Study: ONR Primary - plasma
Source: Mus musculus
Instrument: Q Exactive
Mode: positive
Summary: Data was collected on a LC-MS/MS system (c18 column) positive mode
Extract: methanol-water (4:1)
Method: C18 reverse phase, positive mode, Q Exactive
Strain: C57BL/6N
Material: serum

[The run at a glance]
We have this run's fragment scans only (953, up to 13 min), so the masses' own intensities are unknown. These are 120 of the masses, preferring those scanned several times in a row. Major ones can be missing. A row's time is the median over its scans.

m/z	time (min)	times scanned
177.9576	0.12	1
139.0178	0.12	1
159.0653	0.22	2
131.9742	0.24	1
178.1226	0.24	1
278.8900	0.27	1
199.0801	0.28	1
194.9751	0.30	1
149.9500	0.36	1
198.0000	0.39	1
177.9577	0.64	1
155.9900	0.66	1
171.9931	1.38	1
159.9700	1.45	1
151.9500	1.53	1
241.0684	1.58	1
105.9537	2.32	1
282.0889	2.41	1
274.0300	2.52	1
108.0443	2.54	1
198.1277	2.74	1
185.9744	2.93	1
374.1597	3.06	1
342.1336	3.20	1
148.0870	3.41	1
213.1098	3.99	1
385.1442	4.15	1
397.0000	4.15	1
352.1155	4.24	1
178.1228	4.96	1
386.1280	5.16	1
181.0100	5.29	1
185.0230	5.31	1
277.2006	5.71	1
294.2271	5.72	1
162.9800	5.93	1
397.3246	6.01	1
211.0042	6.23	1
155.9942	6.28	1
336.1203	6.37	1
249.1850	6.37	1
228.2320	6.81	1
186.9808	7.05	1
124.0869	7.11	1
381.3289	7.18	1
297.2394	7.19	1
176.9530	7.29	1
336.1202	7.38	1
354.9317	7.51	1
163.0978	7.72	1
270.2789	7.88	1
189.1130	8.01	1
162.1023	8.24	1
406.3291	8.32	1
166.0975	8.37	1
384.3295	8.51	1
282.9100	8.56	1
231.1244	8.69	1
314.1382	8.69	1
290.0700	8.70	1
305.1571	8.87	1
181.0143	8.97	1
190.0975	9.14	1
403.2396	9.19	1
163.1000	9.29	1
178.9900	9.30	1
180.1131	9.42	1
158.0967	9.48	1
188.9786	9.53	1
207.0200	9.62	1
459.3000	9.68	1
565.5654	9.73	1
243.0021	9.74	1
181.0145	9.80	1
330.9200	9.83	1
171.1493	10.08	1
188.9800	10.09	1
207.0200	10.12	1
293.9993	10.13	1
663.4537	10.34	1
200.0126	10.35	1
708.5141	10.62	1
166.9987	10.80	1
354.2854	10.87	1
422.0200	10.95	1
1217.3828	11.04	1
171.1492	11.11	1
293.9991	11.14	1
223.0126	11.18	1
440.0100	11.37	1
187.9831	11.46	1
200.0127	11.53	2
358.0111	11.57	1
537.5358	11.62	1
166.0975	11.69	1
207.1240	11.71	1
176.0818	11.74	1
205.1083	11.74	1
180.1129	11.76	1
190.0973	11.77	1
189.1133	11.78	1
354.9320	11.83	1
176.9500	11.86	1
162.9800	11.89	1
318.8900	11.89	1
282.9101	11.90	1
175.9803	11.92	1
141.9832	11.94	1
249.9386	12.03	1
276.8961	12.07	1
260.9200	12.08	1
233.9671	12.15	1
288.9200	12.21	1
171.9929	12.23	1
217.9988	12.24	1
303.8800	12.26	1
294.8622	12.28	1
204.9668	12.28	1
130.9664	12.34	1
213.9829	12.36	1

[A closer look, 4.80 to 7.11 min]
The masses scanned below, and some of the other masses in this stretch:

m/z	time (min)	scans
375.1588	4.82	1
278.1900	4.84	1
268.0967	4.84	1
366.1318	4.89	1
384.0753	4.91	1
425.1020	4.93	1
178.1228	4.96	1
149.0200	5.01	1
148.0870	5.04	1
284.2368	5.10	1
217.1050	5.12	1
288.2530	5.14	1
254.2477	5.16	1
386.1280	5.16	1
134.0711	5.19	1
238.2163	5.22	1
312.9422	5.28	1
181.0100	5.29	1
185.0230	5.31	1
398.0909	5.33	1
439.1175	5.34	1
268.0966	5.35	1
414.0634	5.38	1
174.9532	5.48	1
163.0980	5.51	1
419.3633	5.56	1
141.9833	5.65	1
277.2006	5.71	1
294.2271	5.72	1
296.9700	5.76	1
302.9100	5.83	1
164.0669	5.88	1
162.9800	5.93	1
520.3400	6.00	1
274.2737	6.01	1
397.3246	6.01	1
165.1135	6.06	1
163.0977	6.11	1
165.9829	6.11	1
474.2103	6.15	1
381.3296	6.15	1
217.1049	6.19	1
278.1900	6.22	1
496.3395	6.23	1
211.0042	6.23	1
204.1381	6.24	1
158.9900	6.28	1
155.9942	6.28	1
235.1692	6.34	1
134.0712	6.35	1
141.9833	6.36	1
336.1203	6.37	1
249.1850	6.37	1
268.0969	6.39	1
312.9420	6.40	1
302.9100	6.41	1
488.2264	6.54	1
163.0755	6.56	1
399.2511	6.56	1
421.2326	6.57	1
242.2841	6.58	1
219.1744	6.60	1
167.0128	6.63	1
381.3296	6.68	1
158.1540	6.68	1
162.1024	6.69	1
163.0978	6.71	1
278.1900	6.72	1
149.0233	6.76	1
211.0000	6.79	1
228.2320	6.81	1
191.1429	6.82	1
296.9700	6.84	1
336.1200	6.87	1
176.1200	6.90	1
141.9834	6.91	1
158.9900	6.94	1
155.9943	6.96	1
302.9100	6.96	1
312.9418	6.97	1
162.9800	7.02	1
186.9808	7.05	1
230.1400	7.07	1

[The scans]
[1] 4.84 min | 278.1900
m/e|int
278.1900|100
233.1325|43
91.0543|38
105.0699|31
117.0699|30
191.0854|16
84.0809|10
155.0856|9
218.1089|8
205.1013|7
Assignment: C20H23N, seen as [M+H]+. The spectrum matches Amitriptyline, CN(C)CCC=C1c2ccccc2CCc2ccccc21 (MSI level 2).
Assigned peaks:
  m/z 84.0809 C5H10N+
  m/z 91.0543 C7H7+ benzyl/tropylium
  m/z 105.0699 C8H9+
  m/z 117.0699 C9H9+
  m/z 155.0856 C12H11+
  m/z 191.0854 C15H11+
  m/z 205.1013 C16H13+ (*C=C1c2ccccc2CCc2ccccc21)
  m/z 218.1089 C17H14+•
  m/z 233.1325 C18H17+
  m/z 278.1900 C20H24N+ precursor

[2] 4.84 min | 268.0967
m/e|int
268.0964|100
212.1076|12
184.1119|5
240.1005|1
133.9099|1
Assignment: Ion formula C16H14NO3+; adduct and structure open. Class: Coumarins and derivatives.
Assigned peaks:
  m/z 184.1119 C13H14N+
  m/z 212.1076 C14H14NO+
  m/z 240.1005 C15H14NO2+
  m/z 268.0964 C16H14NO3+ precursor

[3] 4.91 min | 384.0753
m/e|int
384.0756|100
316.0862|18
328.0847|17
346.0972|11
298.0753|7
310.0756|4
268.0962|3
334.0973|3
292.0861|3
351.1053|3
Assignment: Mass differences fit C2H2O3 to 310.0756, C3H2O3 to 298.0753.

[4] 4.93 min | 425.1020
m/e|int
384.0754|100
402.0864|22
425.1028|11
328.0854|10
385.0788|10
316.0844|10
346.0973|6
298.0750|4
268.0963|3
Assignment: Formula candidates: C18H21N2O8S+, score 0.15.

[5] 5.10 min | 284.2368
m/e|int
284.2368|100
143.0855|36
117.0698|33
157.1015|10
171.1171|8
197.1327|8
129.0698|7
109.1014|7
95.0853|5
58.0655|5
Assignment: Ion C20H30N+, likely [M+H]+ of C20H29N; structure open.
Chance of each structure for C20H29N [M+H]+:
  CN(C)CCC=C1c2ccccc2CCC2CCCCC12 0.28
  other 0.72
Assigned peaks:
  m/z 58.0655 C3H8N+
  m/z 95.0853 C7H11+
  m/z 109.1014 C8H13+
  m/z 117.0698 C9H9+
  m/z 129.0698 C10H9+
  m/z 143.0855 C11H11+
  m/z 157.1015 C12H13+
  m/z 171.1171 C13H15+
  m/z 197.1327 C15H17+
  m/z 284.2368 C20H30N+ precursor

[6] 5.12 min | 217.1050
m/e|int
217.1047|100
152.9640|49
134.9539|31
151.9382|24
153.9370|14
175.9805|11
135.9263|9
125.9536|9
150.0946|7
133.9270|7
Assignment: Likely inorganic or metal-containing ion.

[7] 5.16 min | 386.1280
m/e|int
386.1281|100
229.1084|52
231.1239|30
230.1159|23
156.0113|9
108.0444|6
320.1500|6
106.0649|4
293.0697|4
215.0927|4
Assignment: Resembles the [M+H]+ spectrum of Sulfapyrazole (Cc1cc(NS(=O)(=O)c2ccc(N)cc2)n(-c2ccccc2)n1, m/z 329.1067); the precursor differs by +C2H3NO. That gives C18H19N5O3S ([M+H]+). The link is tentative.
Assigned peaks:
  m/z 106.0649 C7H8N+
  m/z 108.0444 C6H6NO+
  m/z 156.0113 C6H6NO2S+
  m/z 215.0927 C11H11N4O+
  m/z 229.1084 C12H13N4O+
  m/z 230.1159 C12H14N4O+•
  m/z 231.1239 C12H15N4O+
  m/z 293.0697 C12H13N4O3S+
  m/z 386.1281 C18H20N5O3S+ precursor

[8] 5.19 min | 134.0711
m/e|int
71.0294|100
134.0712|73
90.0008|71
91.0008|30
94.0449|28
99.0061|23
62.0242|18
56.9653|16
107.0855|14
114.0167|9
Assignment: Tentative composition C7H8N3+. The call may need more than this one scan. Much of the strong signal is not assigned to this ion.

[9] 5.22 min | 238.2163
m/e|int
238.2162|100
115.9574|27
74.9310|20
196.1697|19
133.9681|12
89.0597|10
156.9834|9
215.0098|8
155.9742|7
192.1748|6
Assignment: Mass differences fit C3H6 to 196.1697, C2H6O to 192.1748.

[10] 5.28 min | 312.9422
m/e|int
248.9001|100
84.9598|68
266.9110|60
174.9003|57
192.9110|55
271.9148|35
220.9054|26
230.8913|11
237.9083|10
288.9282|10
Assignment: Likely inorganic or metal-containing ion.

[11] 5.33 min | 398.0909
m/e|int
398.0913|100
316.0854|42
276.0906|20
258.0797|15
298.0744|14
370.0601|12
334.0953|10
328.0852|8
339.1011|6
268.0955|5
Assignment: Mass differences fit C2H4 to 370.0601. Formula candidates: C17H20NO8S+, score 0.40.

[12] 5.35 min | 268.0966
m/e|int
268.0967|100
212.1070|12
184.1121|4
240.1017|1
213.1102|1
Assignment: Ion formula C16H14NO3+; adduct and structure open. Class: Coumarins and derivatives.
Assigned peaks:
  m/z 184.1121 C13H14N+
  m/z 212.1070 C14H14NO+
  m/z 240.1017 C15H14NO2+
  m/z 268.0967 C16H14NO3+ precursor

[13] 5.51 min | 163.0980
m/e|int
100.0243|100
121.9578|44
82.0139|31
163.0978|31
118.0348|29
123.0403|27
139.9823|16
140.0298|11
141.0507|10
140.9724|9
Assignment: Tentative composition C8H11N4+. The call may need more than this one scan. Much of the strong signal is not assigned to this ion.

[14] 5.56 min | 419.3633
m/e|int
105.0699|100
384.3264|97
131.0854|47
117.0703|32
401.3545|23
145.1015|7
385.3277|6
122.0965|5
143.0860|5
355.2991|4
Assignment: Ion C26H47N2O2+, likely [M+H]+ of C26H46N2O2; structure open.
Assigned peaks:
  m/z 105.0699 C8H9+
  m/z 117.0703 C9H9+
  m/z 122.0965 C8H12N+
  m/z 131.0854 C10H11+
  m/z 143.0860 C11H11+
  m/z 145.1015 C11H13+
  m/z 355.2991 C25H39O+
  m/z 384.3264 C26H42NO+
  m/z 401.3545 C26H45N2O+

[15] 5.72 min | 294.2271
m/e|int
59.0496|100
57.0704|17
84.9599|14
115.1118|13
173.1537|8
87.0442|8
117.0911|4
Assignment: Ion C14H32NO5+, likely [M+NH4]+ of C14H28O5; structure open.
Assigned peaks:
  m/z 57.0704 C4H9+
  m/z 59.0496 C3H7O+
  m/z 87.0442 C4H7O2+
  m/z 115.1118 C7H15O+
  m/z 173.1537 C10H21O2+

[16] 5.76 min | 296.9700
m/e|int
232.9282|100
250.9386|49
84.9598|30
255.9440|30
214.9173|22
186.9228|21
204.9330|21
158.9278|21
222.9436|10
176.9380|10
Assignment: Likely inorganic or metal-containing ion.

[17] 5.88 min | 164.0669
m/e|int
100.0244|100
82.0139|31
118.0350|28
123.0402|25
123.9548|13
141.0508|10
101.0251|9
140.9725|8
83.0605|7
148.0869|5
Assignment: Likely magnesium adduct ion: MgC6H10N3O+.

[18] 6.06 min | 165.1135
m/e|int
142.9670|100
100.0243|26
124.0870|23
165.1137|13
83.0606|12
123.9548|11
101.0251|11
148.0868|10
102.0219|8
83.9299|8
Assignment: Tentative composition C8H13N4+. A better scan would help confirm this. Much of the strong signal is not assigned to this ion.

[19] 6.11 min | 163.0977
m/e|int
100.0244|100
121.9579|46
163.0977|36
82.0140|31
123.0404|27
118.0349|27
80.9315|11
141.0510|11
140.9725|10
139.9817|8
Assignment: Tentative composition C8H11N4+. The call may need more than this one scan. Much of the strong signal is not assigned to this ion.

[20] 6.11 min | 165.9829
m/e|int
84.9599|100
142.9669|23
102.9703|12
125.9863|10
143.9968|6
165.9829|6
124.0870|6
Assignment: Likely inorganic or metal-containing ion.

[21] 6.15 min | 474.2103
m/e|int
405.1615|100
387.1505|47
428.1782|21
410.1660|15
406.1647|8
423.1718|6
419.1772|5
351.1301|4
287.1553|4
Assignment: Formula candidates: C18H37NO11P+, score 0.09.

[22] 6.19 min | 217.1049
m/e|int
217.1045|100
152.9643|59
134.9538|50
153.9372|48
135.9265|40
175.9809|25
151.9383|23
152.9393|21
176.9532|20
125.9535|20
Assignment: Likely inorganic or metal-containing ion.

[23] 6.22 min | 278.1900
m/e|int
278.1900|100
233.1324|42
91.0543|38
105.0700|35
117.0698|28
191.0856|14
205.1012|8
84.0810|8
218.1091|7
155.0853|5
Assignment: Ion formula C20H24N+; adduct and structure open.
Assigned peaks:
  m/z 84.0810 C5H10N+
  m/z 91.0543 C7H7+
  m/z 105.0700 C8H9+
  m/z 117.0698 C9H9+
  m/z 155.0853 C12H11+
  m/z 191.0856 C15H11+
  m/z 205.1012 C16H13+
  m/z 218.1091 C17H14+•
  m/z 233.1324 C18H17+
  m/z 278.1900 C20H24N+ precursor

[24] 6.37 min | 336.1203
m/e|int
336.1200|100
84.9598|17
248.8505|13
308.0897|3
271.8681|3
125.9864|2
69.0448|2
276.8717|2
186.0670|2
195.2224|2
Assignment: Mass differences fit C2H4 to 308.0897.

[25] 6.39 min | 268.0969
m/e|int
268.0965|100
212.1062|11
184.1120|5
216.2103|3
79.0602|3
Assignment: Ion formula C16H14NO3+; adduct and structure open.
Assigned peaks:
  m/z 184.1120 C13H14N+
  m/z 212.1062 C14H14NO+
  m/z 268.0965 C16H14NO3+ precursor

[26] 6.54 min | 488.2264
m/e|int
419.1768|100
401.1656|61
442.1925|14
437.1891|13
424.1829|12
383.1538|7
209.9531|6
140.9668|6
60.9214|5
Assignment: Formula candidates: C19H39NO11P+, score 0.12.

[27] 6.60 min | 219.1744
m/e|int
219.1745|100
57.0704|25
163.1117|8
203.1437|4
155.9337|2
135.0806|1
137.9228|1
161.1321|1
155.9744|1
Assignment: Ion C15H23O+, likely [M+H]+ of C15H22O; structure open.
Chance of each structure:
  3,5-Di-tert-butylbenzaldehyde, CC(C)(C)c1cc(C=O)cc(C(C)(C)C)c1 as [M+H]+ 0.35
  3,5-Di-tert-butyl-4-hydroxybenzyl alcohol, CC(C)(C)c1cc(CO)cc(C(C)(C)C)c1O as [M+H-H2O]+ 0.08
  other 0.57
Assigned peaks:
  m/z 57.0704 C4H9+
  m/z 135.0806 C9H11O+
  m/z 161.1321 C12H17+
  m/z 163.1117 C11H15O+
  m/z 203.1437 C14H19O+
  m/z 219.1745 C15H23O+ precursor

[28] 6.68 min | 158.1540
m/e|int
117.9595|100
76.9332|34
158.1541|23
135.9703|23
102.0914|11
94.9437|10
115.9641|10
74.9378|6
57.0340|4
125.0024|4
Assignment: Tentative composition C9H20NO+. Much of the strong signal is not assigned to this ion.

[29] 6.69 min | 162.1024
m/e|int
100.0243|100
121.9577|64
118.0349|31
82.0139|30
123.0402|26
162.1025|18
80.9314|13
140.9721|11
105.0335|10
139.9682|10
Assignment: Tentative composition C9H12N3+. The call may need more than this one scan. Much of the strong signal is not assigned to this ion.

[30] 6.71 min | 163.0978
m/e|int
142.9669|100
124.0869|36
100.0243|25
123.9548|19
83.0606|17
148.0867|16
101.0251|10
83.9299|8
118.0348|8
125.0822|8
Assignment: Tentative composition C8H11N4+. The call may need more than this one scan. Much of the strong signal is not assigned to this ion.

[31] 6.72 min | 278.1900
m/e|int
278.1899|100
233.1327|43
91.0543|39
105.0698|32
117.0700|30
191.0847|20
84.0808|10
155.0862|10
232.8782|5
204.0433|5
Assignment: Ion formula C20H24N+; adduct and structure open. Class: Dibenzocycloheptenes.
Assigned peaks:
  m/z 84.0808 C5H10N+
  m/z 91.0543 C7H7+
  m/z 105.0698 C8H9+
  m/z 117.0700 C9H9+
  m/z 155.0862 C12H11+
  m/z 191.0847 C15H11+
  m/z 233.1327 C18H17+
  m/z 278.1899 C20H24N+ precursor

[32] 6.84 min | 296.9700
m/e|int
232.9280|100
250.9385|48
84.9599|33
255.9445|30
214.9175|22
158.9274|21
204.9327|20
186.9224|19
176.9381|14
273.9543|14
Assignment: Likely inorganic or metal-containing ion.

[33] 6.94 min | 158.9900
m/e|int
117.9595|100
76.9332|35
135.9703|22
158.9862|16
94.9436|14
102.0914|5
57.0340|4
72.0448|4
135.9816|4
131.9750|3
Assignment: Likely inorganic or metal-containing ion.

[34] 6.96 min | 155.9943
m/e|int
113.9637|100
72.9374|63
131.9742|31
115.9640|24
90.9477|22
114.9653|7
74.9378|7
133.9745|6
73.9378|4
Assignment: Likely inorganic or metal-containing ion.

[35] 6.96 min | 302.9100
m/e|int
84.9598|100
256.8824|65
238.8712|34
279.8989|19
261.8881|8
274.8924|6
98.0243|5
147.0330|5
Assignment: Likely inorganic or metal-containing ion.

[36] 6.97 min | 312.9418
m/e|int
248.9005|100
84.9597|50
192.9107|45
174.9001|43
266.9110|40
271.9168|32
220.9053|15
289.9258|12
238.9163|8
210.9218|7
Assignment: Likely inorganic or metal-containing ion.

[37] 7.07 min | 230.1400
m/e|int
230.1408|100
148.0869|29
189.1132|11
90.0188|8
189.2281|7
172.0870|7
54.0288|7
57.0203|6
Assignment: Tentative composition C12H16N5+. The call may need more than this one scan.
Assigned peaks:
  m/z 148.0869 C8H10N3+
  m/z 172.0870 C10H10N3+
  m/z 189.1132 C10H13N4+
  m/z 230.1408 C12H16N5+ precursor

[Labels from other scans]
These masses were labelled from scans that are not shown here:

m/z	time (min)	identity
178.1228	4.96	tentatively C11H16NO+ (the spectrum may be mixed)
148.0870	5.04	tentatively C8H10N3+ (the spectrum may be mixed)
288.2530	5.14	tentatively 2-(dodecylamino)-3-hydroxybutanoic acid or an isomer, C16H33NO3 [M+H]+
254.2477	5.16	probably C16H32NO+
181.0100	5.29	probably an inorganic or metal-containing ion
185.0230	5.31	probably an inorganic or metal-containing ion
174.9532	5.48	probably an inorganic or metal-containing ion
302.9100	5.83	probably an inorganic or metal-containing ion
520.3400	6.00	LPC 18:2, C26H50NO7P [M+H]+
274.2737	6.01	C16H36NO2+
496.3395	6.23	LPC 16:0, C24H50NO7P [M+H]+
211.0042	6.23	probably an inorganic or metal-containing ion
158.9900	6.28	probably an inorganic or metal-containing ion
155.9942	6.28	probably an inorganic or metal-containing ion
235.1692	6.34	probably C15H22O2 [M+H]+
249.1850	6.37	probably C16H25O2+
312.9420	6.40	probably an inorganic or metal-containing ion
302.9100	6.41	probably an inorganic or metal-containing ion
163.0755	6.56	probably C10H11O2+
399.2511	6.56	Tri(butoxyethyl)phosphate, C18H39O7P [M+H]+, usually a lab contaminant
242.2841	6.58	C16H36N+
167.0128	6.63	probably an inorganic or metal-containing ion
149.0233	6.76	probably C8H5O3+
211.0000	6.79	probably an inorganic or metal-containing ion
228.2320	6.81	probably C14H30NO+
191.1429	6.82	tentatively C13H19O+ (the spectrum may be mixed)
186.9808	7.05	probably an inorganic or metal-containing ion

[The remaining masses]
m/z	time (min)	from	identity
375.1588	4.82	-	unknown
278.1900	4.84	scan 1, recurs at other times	putatively Amitriptyline, C20H23N [M+H]+ (perhaps background, or a peak's tail)
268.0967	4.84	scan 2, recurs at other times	C16H14NO3+ (perhaps background, or a peak's tail)
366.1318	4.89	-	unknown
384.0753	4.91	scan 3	unknown
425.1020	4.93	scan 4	unknown
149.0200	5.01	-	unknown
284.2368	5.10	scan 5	probably C20H29N [M+H]+
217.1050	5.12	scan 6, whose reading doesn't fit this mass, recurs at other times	unknown (perhaps background, or a peak's tail)
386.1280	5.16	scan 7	probably C18H19N5O3S [M+H]+
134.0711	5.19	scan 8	tentatively C7H8N3+ (the spectrum may be mixed)
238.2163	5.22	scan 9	unknown
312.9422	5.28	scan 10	probably an inorganic or metal-containing ion
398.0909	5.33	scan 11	unknown
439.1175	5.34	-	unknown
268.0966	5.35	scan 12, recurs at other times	C16H14NO3+ (perhaps background, or a peak's tail)
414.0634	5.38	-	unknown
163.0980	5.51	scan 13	tentatively C8H11N4+ (the spectrum may be mixed)
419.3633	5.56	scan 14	probably C26H46N2O2 [M+H]+
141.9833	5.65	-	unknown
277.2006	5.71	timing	probably [M+H]+ of the molecule that gives 294.2271 (C14H28O5)
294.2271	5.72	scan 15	probably C14H28O5 [M+NH4]+
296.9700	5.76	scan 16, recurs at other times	probably an inorganic or metal-containing ion (perhaps background, or a peak's tail)
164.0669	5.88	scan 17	probably a magnesium adduct ion
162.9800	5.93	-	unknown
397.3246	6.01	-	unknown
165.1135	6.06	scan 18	tentatively C8H13N4+ (the spectrum may be mixed)
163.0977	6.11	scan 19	tentatively C8H11N4+ (the spectrum may be mixed)
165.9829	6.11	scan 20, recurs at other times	probably an inorganic or metal-containing ion (perhaps background, or a peak's tail)
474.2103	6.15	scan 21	unknown
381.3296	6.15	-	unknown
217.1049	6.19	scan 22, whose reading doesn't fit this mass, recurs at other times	unknown (perhaps background, or a peak's tail)
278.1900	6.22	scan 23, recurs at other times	C20H24N+ (perhaps background, or a peak's tail)
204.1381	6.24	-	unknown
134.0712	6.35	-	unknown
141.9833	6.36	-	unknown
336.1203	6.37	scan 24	unknown
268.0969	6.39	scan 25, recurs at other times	C16H14NO3+ (perhaps background, or a peak's tail)
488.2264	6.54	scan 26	unknown
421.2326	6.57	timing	probably [M+Na]+ of the molecule that gives 399.2511 (Tri(butoxyethyl)phosphate), usually a lab contaminant
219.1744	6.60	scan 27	probably C15H22O [M+H]+
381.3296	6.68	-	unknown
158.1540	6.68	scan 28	tentatively C9H20NO+ (the spectrum may be mixed)
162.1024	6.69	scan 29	tentatively C9H12N3+ (the spectrum may be mixed)
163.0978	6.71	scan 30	tentatively C8H11N4+ (the spectrum may be mixed)
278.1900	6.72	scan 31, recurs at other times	C20H24N+ (perhaps background, or a peak's tail)
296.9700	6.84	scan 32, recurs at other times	probably an inorganic or metal-containing ion (perhaps background, or a peak's tail)
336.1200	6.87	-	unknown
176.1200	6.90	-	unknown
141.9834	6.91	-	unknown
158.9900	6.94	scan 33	probably an inorganic or metal-containing ion
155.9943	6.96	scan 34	probably an inorganic or metal-containing ion
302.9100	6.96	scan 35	probably an inorganic or metal-containing ion
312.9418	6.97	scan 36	probably an inorganic or metal-containing ion
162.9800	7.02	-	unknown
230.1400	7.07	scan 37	tentatively C12H16N5+

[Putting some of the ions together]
- At 5.72 min, 2 masses probably come from one molecule, C14H28O5: 294.2271 [M+NH4]+ and 277.2006 [M+H]+.
- At 6.56 min, 2 masses probably come from one molecule, Tri(butoxyethyl)phosphate (C18H39O7P), usually a lab contaminant: 399.2511 [M+H]+ and 421.2326 [M+Na]+.